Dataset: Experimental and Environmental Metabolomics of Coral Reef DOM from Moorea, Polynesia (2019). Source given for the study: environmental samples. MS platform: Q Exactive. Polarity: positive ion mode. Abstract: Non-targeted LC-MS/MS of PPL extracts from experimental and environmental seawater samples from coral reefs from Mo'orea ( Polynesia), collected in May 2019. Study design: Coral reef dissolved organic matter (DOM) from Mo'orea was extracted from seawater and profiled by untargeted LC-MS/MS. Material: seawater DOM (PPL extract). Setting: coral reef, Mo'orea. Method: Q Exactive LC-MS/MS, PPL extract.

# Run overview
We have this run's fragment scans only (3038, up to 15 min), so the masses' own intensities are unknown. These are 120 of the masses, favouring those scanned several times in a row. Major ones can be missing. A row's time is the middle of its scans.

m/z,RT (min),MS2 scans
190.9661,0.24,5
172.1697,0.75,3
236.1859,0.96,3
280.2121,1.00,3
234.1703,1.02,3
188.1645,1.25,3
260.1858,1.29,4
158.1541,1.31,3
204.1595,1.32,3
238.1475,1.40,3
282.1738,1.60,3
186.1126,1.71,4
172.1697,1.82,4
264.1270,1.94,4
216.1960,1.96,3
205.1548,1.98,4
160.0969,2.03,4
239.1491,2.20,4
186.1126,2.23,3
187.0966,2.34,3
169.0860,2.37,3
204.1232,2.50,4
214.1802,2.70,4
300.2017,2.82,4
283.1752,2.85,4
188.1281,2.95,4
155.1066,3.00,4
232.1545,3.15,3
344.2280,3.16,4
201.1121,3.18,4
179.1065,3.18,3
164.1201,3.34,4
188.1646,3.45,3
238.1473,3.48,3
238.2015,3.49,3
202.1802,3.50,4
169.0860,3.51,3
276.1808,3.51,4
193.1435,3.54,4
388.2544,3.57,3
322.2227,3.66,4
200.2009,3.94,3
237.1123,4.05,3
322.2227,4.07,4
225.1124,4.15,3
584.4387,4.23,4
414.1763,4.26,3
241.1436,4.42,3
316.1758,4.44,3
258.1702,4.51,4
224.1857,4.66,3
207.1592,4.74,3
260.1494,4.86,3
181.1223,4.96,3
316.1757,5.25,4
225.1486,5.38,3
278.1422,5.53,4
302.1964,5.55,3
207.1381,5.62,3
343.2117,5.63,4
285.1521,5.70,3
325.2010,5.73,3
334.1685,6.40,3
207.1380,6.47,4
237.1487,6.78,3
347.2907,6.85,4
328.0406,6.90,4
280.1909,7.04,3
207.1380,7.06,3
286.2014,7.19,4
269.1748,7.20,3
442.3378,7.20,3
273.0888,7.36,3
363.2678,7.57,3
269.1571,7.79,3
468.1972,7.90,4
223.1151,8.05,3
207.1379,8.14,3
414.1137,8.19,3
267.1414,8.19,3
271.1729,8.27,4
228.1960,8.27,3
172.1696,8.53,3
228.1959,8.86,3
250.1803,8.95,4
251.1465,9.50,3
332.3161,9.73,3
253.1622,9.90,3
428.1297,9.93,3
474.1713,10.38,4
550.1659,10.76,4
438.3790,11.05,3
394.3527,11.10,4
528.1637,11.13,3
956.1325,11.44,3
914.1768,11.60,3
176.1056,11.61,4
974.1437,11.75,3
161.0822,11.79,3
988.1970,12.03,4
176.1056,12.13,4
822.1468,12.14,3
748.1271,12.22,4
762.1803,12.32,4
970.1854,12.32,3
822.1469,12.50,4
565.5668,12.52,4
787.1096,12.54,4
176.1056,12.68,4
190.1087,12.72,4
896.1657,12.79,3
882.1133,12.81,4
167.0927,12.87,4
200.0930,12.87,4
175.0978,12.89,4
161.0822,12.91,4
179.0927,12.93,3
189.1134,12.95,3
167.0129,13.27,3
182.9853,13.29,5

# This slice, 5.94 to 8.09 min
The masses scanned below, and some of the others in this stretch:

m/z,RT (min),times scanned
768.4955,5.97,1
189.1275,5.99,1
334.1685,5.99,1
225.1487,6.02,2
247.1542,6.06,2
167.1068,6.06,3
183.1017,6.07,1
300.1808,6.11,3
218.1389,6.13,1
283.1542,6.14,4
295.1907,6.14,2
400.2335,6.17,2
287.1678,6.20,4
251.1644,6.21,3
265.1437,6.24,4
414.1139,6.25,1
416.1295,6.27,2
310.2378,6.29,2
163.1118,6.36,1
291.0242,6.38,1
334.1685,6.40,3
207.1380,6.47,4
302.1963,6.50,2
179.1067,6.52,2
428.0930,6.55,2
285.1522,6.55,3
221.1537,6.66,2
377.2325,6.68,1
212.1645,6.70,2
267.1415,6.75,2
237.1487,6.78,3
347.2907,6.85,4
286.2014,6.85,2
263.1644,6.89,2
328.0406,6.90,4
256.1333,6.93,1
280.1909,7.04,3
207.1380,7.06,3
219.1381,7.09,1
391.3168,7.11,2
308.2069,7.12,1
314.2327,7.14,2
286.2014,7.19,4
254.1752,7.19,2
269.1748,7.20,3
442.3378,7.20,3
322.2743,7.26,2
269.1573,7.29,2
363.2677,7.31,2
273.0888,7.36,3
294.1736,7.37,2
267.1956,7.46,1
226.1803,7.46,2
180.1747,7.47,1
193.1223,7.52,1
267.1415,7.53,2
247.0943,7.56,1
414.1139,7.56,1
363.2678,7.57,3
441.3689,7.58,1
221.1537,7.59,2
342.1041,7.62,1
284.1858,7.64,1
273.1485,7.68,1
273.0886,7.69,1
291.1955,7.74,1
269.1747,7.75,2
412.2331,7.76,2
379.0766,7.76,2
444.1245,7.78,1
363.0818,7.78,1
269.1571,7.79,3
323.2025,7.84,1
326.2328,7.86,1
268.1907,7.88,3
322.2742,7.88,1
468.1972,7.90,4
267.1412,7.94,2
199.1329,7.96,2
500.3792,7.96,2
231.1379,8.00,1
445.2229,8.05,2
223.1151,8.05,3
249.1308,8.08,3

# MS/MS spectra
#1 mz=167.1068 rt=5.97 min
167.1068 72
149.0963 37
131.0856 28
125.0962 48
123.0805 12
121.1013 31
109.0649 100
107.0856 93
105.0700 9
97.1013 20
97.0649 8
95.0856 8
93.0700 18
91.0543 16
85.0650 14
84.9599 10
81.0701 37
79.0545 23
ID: Ion C10H15O2+, likely [M+H]+ of C10H14O2; structure open.
Peak formulas, by exact mass:
- 79.0545 C6H7+ (loss of C4H8O2)
- 81.0701 C6H9+ (loss of C4H6O2)
- 85.0650 C5H9O+ (loss of C5H6O)
- 91.0543 C7H7+ (loss of C3H8O2)
- 93.0700 C7H9+ (loss of C3H6O2)
- 95.0856 C7H11+ (loss of C3H4O2)
- 97.0649 C6H9O+ (loss of C4H6O)
- 97.1013 C7H13+ (loss of C3H2O2)
- 105.0700 C8H9+ (loss of C2H6O2)
- 107.0856 C8H11+ (loss of C2H4O2)
- 109.0649 C7H9O+ (loss of C3H6O)
- 125.0962 C8H13O+ (loss of C2H2O)
- 131.0856 C10H11+ (loss of 2 H2O)
- 149.0963 C10H13O+ (loss of H2O)
- 167.1068 C10H15O2+ (precursor)

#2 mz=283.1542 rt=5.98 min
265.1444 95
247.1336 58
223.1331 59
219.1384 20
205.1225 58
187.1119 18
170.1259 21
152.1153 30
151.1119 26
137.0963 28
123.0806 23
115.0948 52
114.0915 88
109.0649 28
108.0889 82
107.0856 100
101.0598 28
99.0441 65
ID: Ion C15H23O5+, likely [M+H]+ of C15H22O5; structure open.
Peak formulas, by exact mass:
- 99.0441 C5H7O2+
- 101.0598 C5H9O2+
- 107.0856 C8H11+
- 109.0649 C7H9O+
- 137.0963 C9H13O+
- 151.1119 C10H15O+
- 187.1119 C13H15O+
- 205.1225 C13H17O2+ (loss of C2H6O3)
- 219.1384 C14H19O2+ (loss of CH2O2 + H2O)
- 223.1331 C13H19O3+ (loss of C2H4O2)
- 247.1336 C15H19O3+ (loss of 2 H2O)
- 265.1444 C15H21O4+ (loss of H2O)

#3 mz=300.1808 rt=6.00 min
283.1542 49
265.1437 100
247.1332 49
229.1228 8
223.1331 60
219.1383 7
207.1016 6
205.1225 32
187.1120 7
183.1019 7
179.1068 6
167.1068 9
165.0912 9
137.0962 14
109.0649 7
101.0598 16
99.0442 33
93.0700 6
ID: Ion C15H26NO5+, likely [M+NH4]+ of C15H22O5; structure open.
Peak formulas, by exact mass:
- 93.0700 C7H9+
- 99.0442 C5H7O2+
- 101.0598 C5H9O2+
- 109.0649 C7H9O+
- 137.0962 C9H13O+
- 165.0912 C10H13O2+
- 167.1068 C10H15O2+
- 179.1068 C11H15O2+
- 183.1019 C10H15O3+
- 187.1120 C13H15O+
- 205.1225 C13H17O2+
- 207.1016 C12H15O3+
- 219.1383 C14H19O2+
- 223.1331 C13H19O3+ (loss of C2H7NO2)
- 229.1228 C15H17O2+
- 247.1332 C15H19O3+ (loss of 2 H2O + NH3)
- 265.1437 C15H21O4+ (loss of H2O + NH3)
- 283.1542 C15H23O5+ (loss of NH3)

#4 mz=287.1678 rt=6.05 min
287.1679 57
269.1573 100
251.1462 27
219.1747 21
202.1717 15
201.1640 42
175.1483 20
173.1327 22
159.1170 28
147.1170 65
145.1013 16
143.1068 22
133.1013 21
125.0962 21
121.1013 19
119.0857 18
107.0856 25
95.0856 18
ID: Ion formula C15H27O3S+; adduct and structure open.
Peak formulas, by exact mass:
- 95.0856 C7H11+
- 107.0856 C8H11+
- 119.0857 C9H11+
- 125.0962 C8H13O+
- 143.1068 C8H15O2+
- 145.1013 C11H13+
- 147.1170 C11H15+
- 159.1170 C12H15+
- 173.1327 C13H17+
- 175.1483 C13H19+
- 201.1640 C15H21+
- 202.1717 C15H22+•
- 219.1747 C15H23O+
- 251.1462 C15H23OS+ (loss of 2 H2O)
- 269.1573 C15H25O2S+ (loss of H2O)
- 287.1679 C15H27O3S+ (precursor)

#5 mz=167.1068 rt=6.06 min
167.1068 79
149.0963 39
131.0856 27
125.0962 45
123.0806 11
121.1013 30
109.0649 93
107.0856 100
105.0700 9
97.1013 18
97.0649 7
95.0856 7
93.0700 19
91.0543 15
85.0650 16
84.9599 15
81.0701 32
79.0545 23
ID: Ion formula C10H15O2+; adduct and structure open.
Peak formulas, by exact mass:
- 79.0545 C6H7+ (loss of C4H8O2)
- 81.0701 C6H9+ (loss of C4H6O2)
- 85.0650 C5H9O+ (loss of C5H6O)
- 91.0543 C7H7+ (loss of C3H8O2)
- 93.0700 C7H9+ (loss of C3H6O2)
- 95.0856 C7H11+ (loss of C3H4O2)
- 97.0649 C6H9O+ (loss of C4H6O)
- 97.1013 C7H13+ (loss of C3H2O2)
- 105.0700 C8H9+ (loss of C2H6O2)
- 107.0856 C8H11+ (loss of C2H4O2)
- 109.0649 C7H9O+ (loss of C3H6O)
- 125.0962 C8H13O+ (loss of C2H2O)
- 131.0856 C10H11+ (loss of 2 H2O)
- 149.0963 C10H13O+ (loss of H2O)
- 167.1068 C10H15O2+ (precursor)

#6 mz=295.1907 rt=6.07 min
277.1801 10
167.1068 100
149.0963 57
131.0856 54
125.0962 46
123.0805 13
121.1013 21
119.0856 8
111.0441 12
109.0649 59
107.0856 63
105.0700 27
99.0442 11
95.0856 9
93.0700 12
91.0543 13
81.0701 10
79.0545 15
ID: Ion C17H27O4+, likely [M+H]+ of C17H26O4; structure open.
Peak formulas, by exact mass:
- 79.0545 C6H7+
- 81.0701 C6H9+
- 91.0543 C7H7+
- 93.0700 C7H9+
- 95.0856 C7H11+
- 99.0442 C5H7O2+
- 105.0700 C8H9+
- 107.0856 C8H11+
- 109.0649 C7H9O+
- 111.0441 C6H7O2+
- 119.0856 C9H11+
- 125.0962 C8H13O+
- 131.0856 C10H11+
- 149.0963 C10H13O+
- 167.1068 C10H15O2+
- 277.1801 C17H25O3+ (loss of H2O)

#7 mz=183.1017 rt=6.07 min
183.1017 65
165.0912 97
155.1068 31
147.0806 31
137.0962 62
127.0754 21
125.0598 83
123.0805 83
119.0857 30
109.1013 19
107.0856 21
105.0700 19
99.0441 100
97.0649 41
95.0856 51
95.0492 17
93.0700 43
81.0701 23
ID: Ion formula C10H15O3+; adduct and structure open.
Peak formulas, by exact mass:
- 81.0701 C6H9+
- 93.0700 C7H9+ (loss of C3H6O3)
- 95.0492 C6H7O+ (loss of C4H8O2)
- 95.0856 C7H11+ (loss of C3H4O3)
- 97.0649 C6H9O+ (loss of C4H6O2)
- 99.0441 C5H7O2+ (loss of C5H8O)
- 105.0700 C8H9+ (loss of C2H6O3)
- 107.0856 C8H11+ (loss of C2H4O3)
- 109.1013 C8H13+ (loss of C2H2O3)
- 119.0857 C9H11+ (loss of CH2O2 + H2O)
- 125.0598 C7H9O2+ (loss of C3H6O)
- 127.0754 C7H11O2+ (loss of C3H4O)
- 137.0962 C9H13O+ (loss of CH2O2)
- 147.0806 C10H11O+ (loss of 2 H2O)
- 155.1068 C9H15O2+ (loss of CO)
- 165.0912 C10H13O2+ (loss of H2O)
- 183.1017 C10H15O3+ (precursor)

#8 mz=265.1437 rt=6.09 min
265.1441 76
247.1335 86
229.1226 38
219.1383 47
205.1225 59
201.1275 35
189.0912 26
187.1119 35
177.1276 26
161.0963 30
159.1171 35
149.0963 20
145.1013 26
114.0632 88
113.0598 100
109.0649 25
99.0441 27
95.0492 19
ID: Ion formula C15H21O4+; adduct and structure open.
Peak formulas, by exact mass:
- 95.0492 C6H7O+
- 99.0441 C5H7O2+
- 109.0649 C7H9O+
- 113.0598 C6H9O2+
- 145.1013 C11H13+
- 149.0963 C10H13O+
- 159.1171 C12H15+
- 161.0963 C11H13O+
- 177.1276 C12H17O+ (loss of C3H4O3)
- 187.1119 C13H15O+ (loss of C2H6O3)
- 189.0912 C12H13O2+ (loss of C3H8O2)
- 201.1275 C14H17O+ (loss of CH2O2 + H2O)
- 205.1225 C13H17O2+ (loss of C2H4O2)
- 219.1383 C14H19O2+ (loss of CH2O2)
- 229.1226 C15H17O2+ (loss of 2 H2O)
- 247.1335 C15H19O3+ (loss of H2O)
- 265.1441 C15H21O4+ (precursor)

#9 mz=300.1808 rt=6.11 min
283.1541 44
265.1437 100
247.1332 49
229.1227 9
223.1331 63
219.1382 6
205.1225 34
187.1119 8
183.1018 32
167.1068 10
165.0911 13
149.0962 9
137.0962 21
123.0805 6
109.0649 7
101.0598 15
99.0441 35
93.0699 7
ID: Ion C15H26NO5+, likely [M+NH4]+ of C15H22O5; structure open.
Peak formulas, by exact mass:
- 93.0699 C7H9+
- 99.0441 C5H7O2+
- 101.0598 C5H9O2+
- 109.0649 C7H9O+
- 137.0962 C9H13O+
- 149.0962 C10H13O+
- 165.0911 C10H13O2+
- 167.1068 C10H15O2+
- 183.1018 C10H15O3+
- 187.1119 C13H15O+
- 205.1225 C13H17O2+
- 219.1382 C14H19O2+
- 223.1331 C13H19O3+ (loss of C2H7NO2)
- 229.1227 C15H17O2+
- 247.1332 C15H19O3+ (loss of 2 H2O + NH3)
- 265.1437 C15H21O4+ (loss of H2O + NH3)
- 283.1541 C15H23O5+ (loss of NH3)

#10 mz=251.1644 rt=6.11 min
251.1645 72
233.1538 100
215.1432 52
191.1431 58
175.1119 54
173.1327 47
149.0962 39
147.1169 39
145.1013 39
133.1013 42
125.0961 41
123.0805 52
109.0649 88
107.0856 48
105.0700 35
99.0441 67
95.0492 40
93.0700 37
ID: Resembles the [M+H]+ spectrum of 7-methylidene-10-oxo-4-propan-2-ylundec-5-enoic acid (C=C(C=CC(CCC(=O)O)C(C)C)CCC(C)=O, m/z 253.1798); the precursor differs by -H2. So [M+H]+ of C15H22O3. The formula is firmer than the structure.
Peak formulas, by exact mass:
- 93.0700 C7H9+
- 95.0492 C6H7O+
- 99.0441 C5H7O2+
- 105.0700 C8H9+
- 107.0856 C8H11+
- 109.0649 C7H9O+
- 125.0961 C8H13O+
- 145.1013 C11H13+
- 147.1169 C11H15+
- 173.1327 C13H17+ (loss of C2H6O3)
- 175.1119 C12H15O+ (loss of C3H8O2)
- 191.1431 C13H19O+ (loss of C2H4O2)
- 215.1432 C15H19O+ (loss of 2 H2O)
- 233.1538 C15H21O2+ (loss of H2O)
- 251.1645 C15H23O3+ (precursor)

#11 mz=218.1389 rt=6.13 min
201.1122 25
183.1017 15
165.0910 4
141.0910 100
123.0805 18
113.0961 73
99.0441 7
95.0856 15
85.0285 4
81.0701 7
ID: Ion formula C10H20NO4+; adduct and structure open.
Peak formulas, by exact mass:
- 81.0701 C6H9+
- 85.0285 C4H5O2+
- 95.0856 C7H11+
- 99.0441 C5H7O2+
- 113.0961 C7H13O+
- 141.0910 C8H13O2+ (loss of C2H7NO2)
- 165.0910 C10H13O2+ (loss of 2 H2O + NH3)
- 183.1017 C10H15O3+ (loss of H2O + NH3)
- 201.1122 C10H17O4+ (loss of NH3)

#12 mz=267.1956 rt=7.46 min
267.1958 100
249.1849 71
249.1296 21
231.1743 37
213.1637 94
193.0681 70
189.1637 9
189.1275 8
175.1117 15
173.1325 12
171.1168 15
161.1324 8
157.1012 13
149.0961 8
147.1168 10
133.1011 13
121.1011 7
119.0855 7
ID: Ion C16H27O3+, likely [M+H]+ of C16H26O3; structure open.
Peak formulas, by exact mass:
- 119.0855 C9H11+
- 147.1168 C11H15+
- 149.0961 C10H13O+
- 161.1324 C12H17+
- 171.1168 C13H15+
- 173.1325 C13H17+
- 189.1275 C13H17O+
- 189.1637 C14H21+ (loss of C2H6O3)
- 213.1637 C16H21+ (loss of 3 H2O)
- 231.1743 C16H23O+ (loss of 2 H2O)
- 249.1849 C16H25O2+ (loss of H2O)
- 267.1958 C16H27O3+ (precursor)

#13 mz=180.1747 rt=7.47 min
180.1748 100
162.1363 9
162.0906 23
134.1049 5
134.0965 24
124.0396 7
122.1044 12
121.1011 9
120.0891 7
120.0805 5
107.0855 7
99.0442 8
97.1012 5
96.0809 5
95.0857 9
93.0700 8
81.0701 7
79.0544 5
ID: Ion formula C12H22N+; adduct and structure open. May be an in-source fragment.

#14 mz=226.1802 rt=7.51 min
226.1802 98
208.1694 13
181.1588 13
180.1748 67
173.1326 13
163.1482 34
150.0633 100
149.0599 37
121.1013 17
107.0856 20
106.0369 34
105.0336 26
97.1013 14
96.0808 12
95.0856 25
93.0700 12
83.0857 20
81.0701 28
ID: Ion formula probably C13H24NO2+.
Peak formulas, by exact mass:
- 81.0701 C6H9+
- 83.0857 C6H11+
- 93.0700 C7H9+
- 95.0856 C7H11+
- 96.0808 C6H10N+
- 97.1013 C7H13+
- 105.0336 C7H5O+
- 107.0856 C8H11+
- 163.1482 C12H19+ (loss of CH5NO2)
- 173.1326 C13H17+ (loss of 2 H2O + NH3)
- 180.1748 C12H22N+ (loss of CH2O2)
- 181.1588 C12H21O+ (loss of CH3NO)
- 208.1694 C13H22NO+ (loss of H2O)
- 226.1802 C13H24NO2+ (precursor)

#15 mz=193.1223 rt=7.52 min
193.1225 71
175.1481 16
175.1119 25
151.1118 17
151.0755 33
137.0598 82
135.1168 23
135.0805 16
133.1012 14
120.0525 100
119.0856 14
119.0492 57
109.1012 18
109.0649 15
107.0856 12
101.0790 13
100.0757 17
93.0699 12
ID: Ion formula C12H17O2+; adduct and structure open.
Peak formulas, by exact mass:
- 93.0699 C7H9+
- 107.0856 C8H11+ (loss of C4H6O2)
- 109.0649 C7H9O+ (loss of C5H8O)
- 109.1012 C8H13+ (loss of C4H4O2)
- 119.0492 C8H7O+ (loss of C4H10O)
- 119.0856 C9H11+ (loss of C3H6O2)
- 135.0805 C9H11O+ (loss of C3H6O)
- 135.1168 C10H15+ (loss of C2H2O2)
- 137.0598 C8H9O2+ (loss of C4H8)
- 151.0755 C9H11O2+ (loss of C3H6)
- 151.1118 C10H15O+ (loss of C2H2O)
- 175.1119 C12H15O+ (loss of H2O)
- 193.1225 C12H17O2+ (precursor)

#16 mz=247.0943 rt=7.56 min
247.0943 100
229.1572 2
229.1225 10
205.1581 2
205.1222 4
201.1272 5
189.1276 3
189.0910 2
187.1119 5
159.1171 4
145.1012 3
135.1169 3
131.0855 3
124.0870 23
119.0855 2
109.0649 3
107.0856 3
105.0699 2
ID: Ion C12H16NaO4+, likely [M+Na]+ of C12H16O4; structure open.

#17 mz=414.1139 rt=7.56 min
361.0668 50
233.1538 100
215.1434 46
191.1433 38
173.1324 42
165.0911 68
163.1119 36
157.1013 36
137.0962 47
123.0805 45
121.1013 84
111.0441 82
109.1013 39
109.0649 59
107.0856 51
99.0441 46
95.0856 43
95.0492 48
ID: Low-mass fragments fit 173.1324 C13H17+, 165.0911 C10H13O2+, 163.1119 C11H15O+, 157.1013 C12H13+, 137.0962 C9H13O+, 111.0441 C6H7O2+, 109.1013 C8H13+, 109.0649 C7H9O+, 107.0856 C8H11+, 99.0441 C5H7O2+, 95.0856 C7H11+, 95.0492 C6H7O+. Ranked ion formulas (unconfirmed): C19H25ClNO5S+, score 0.10.

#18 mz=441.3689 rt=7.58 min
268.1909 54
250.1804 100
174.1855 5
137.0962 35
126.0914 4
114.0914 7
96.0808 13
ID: Low-mass fragments fit 137.0962 C9H13O+, 114.0914 C6H12NO+, 96.0808 C6H10N+. Ranked ion formulas (unconfirmed): C25H49N2O4+, score 0.28.

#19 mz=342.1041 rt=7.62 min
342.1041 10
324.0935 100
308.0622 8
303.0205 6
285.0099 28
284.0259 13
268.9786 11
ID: Mass differences fit H2O to 324.0935. Ranked ion formulas (unconfirmed): C15H21ClN3O2S+, score 0.13.

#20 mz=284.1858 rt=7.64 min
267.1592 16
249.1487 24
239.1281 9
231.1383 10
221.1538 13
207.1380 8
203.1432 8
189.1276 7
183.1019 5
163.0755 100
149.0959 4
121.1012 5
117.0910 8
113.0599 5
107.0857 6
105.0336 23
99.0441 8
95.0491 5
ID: Ion C15H26NO4+, likely [M+NH4]+ of C15H22O4; structure open.

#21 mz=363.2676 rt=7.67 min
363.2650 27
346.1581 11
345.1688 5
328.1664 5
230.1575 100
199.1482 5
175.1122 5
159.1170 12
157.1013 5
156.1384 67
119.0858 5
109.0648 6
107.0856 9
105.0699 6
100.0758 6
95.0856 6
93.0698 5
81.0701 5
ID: Low-mass fragments fit 159.1170 C12H15+, 157.1013 C12H13+, 156.1384 C9H18NO+, 119.0858 C9H11+, 109.0648 C7H9O+, 107.0856 C8H11+, 105.0699 C8H9+, 100.0758 C5H10NO+, 95.0856 C7H11+.

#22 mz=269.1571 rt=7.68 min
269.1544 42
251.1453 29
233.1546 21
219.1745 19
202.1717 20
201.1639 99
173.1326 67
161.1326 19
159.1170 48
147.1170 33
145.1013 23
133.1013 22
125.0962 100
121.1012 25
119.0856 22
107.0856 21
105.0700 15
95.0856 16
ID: Ion C15H25O2S+, likely [M+H]+ of C15H24O2S; structure open.
Peak formulas, by exact mass:
- 95.0856 C7H11+
- 105.0700 C8H9+
- 107.0856 C8H11+
- 119.0856 C9H11+
- 125.0962 C8H13O+
- 145.1013 C11H13+
- 147.1170 C11H15+
- 159.1170 C12H15+
- 161.1326 C12H17+
- 173.1326 C13H17+
- 201.1639 C15H21+
- 202.1717 C15H22+•
- 219.1745 C15H23O+ (loss of H2OS)
- 233.1546 C15H21O2+
- 269.1544 C15H25O2S+ (precursor)

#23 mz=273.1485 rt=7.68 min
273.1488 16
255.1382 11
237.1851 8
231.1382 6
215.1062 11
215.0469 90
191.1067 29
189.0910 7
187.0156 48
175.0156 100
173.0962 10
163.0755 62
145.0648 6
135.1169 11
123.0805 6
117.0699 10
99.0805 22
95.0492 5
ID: Ion formula C17H21O3+; adduct and structure open. A better scan would help confirm this. Some main peaks are unassigned, so the spectrum may be mixed.

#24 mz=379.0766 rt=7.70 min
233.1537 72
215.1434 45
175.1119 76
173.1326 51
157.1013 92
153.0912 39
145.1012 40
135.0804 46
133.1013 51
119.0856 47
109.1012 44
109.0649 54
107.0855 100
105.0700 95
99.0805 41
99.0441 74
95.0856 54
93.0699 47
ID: Low-mass fragments fit 173.1326 C13H17+, 157.1013 C12H13+, 153.0912 C9H13O2+, 145.1012 C11H13+, 135.0804 C9H11O+, 119.0856 C9H11+, 109.1012 C8H13+, 109.0649 C7H9O+, 107.0855 C8H11+, 105.0700 C8H9+, 99.0805 C6H11O+, 99.0441 C5H7O2+, 95.0856 C7H11+, 93.0699 C7H9+.

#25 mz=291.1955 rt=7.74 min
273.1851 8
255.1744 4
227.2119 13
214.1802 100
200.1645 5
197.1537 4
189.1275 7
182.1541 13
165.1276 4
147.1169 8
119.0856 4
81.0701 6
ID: Ion C18H27O3+, likely [M+H]+ of C18H26O3; structure open. Some main peaks are unassigned, so the spectrum may be mixed.

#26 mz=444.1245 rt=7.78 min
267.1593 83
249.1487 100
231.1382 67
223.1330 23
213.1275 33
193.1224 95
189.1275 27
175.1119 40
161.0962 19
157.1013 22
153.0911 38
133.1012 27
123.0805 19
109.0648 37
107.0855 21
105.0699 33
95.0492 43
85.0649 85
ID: Low-mass fragments fit 157.1013 C12H13+, 153.0911 C9H13O2+, 109.0648 C7H9O+, 107.0855 C8H11+, 105.0699 C8H9+, 95.0492 C6H7O+, 85.0649 C5H9O+. Ranked ion formulas (unconfirmed): C17H22N3O11+, score 0.41.

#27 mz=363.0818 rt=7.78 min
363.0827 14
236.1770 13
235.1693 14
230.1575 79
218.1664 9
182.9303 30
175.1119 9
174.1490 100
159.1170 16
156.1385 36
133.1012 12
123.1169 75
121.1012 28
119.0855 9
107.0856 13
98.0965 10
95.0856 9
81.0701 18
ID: Low-mass fragments fit 159.1170 C12H15+, 156.1385 C9H18NO+, 123.1169 C9H15+, 119.0855 C9H11+, 107.0856 C8H11+, 98.0965 C6H12N+, 95.0856 C7H11+, 81.0701 C6H9+.

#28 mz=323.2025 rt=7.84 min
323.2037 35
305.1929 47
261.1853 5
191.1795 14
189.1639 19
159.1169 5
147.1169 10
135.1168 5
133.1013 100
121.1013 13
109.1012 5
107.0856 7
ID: Ion formula probably C19H31O2S+.
Peak formulas, by exact mass:
- 107.0856 C8H11+
- 109.1012 C8H13+
- 135.1168 C10H15+
- 147.1169 C11H15+
- 159.1169 C12H15+
- 189.1639 C14H21+
- 191.1795 C14H23+
- 261.1853 C17H25O2+ (loss of C2H6S)
- 305.1929 C19H29OS+ (loss of H2O)
- 323.2037 C19H31O2S+ (precursor)

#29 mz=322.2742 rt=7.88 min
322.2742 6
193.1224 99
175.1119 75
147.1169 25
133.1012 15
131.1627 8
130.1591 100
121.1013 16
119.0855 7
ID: Ion C20H36NO2+, likely [M+H]+ of C20H35NO2; structure open.
Peak formulas, by exact mass:
- 119.0855 C9H11+
- 130.1591 C8H20N+
- 147.1169 C11H15+
- 175.1119 C12H15O+
- 193.1224 C12H17O2+
- 322.2742 C20H36NO2+ (precursor)

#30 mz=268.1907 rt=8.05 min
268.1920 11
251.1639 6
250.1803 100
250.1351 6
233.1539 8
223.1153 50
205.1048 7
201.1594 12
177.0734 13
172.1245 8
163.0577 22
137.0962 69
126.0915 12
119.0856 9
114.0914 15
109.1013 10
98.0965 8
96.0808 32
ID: Ion formula C15H26NO3+; adduct and structure open.
Peak formulas, by exact mass:
- 96.0808 C6H10N+
- 98.0965 C6H12N+
- 109.1013 C8H13+
- 114.0914 C6H12NO+
- 119.0856 C9H11+
- 126.0915 C7H12NO+
- 137.0962 C9H13O+
- 233.1539 C15H21O2+ (loss of H2O + NH3)
- 250.1803 C15H24NO2+ (loss of H2O)
- 251.1639 C15H23O3+ (loss of NH3)
- 268.1920 C15H26NO3+ (precursor)
Candidates for C15H25NO3 [M+H]+, with the chance of each:
- 2-[1-[(2-oxoazepan-1-yl)methyl]cyclohexyl]acetic acid, O=C(O)CC1(CN2CCCCCC2=O)CCCCC1: 24%
- other: 76%

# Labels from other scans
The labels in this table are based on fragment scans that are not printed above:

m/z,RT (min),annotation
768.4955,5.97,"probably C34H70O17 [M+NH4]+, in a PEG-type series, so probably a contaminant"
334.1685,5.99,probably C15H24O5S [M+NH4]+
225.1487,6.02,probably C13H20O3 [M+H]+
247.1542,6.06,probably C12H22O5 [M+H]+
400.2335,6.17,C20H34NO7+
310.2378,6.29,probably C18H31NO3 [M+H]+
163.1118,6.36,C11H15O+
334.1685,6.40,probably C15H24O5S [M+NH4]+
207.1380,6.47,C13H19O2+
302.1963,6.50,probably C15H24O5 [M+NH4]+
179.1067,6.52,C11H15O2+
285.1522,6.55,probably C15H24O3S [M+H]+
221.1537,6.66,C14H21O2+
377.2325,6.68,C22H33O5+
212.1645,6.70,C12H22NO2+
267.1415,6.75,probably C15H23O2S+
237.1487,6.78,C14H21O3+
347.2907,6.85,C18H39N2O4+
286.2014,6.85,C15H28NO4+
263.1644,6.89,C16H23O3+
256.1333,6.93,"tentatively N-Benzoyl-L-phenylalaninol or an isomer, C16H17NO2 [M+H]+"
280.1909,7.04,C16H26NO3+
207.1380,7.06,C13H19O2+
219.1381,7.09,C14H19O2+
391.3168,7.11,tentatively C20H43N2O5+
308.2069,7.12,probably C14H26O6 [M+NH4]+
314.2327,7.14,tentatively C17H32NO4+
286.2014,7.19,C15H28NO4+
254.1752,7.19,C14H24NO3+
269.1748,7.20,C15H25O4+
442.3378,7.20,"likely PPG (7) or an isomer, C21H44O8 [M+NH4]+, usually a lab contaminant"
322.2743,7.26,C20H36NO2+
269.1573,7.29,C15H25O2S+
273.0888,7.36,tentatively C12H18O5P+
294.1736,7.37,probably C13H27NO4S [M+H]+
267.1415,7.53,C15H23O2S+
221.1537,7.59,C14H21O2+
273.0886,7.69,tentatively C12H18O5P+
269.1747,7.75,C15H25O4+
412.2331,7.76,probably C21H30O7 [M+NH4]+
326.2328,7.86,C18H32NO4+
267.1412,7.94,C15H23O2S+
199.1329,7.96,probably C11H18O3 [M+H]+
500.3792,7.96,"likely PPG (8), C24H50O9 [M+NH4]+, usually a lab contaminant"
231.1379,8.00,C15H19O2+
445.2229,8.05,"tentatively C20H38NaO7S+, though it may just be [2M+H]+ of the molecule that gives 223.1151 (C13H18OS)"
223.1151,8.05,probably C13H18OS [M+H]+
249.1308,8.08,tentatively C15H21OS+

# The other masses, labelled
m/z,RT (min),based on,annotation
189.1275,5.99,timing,probably [M+H-2H2O]+ of the molecule that gives 225.1487 (C13H20O3)
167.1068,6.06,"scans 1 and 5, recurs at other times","probably C10H14O2 [M+H]+ (perhaps background, or a peak's tail)"
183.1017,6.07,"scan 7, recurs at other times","C10H15O3+ (perhaps background, or a peak's tail)"
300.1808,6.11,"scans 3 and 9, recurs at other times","probably C15H22O5 [M+NH4]+ (perhaps background, or a peak's tail)"
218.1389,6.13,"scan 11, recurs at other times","C10H20NO4+ (perhaps background, or a peak's tail)"
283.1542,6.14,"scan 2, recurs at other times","probably C15H22O5 [M+H]+ (perhaps background, or a peak's tail)"
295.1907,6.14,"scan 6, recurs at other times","probably C17H26O4 [M+H]+ (perhaps background, or a peak's tail)"
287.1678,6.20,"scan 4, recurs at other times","C15H27O3S+ (perhaps background, or a peak's tail)"
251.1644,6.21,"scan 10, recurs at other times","probably C15H22O3 [M+H]+ (perhaps background, or a peak's tail)"
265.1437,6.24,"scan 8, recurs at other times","C15H21O4+ (perhaps background, or a peak's tail)"
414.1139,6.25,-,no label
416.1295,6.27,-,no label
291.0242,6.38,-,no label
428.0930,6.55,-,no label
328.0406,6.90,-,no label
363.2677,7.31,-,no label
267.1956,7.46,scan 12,probably C16H26O3 [M+H]+
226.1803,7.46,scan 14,tentatively C13H24NO2+
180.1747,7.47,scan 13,probably C12H22N+
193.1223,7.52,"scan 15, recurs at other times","C12H17O2+ (perhaps background, or a peak's tail)"
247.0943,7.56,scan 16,probably C12H16O4 [M+Na]+
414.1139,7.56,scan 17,no label
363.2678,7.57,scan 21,no label
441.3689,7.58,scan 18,no label
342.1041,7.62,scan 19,no label
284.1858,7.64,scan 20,probably C15H22O4 [M+NH4]+
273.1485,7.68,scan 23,probably C17H21O3+ (the spectrum may be mixed)
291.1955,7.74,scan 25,probably C18H26O3 [M+H]+ (the spectrum may be mixed)
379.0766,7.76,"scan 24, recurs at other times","no label (perhaps background, or a peak's tail)"
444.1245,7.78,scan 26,no label
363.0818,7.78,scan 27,no label
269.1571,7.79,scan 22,probably C15H24O2S [M+H]+
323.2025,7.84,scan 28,tentatively C19H31O2S+
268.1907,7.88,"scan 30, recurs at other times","C15H26NO3+ (perhaps background, or a peak's tail)"
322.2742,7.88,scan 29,probably C20H35NO2 [M+H]+
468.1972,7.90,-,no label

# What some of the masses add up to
- At 6.02 min, 2 masses probably come from one molecule, C13H20O3: 225.1487 [M+H]+ and 189.1275 [M+H-2H2O]+.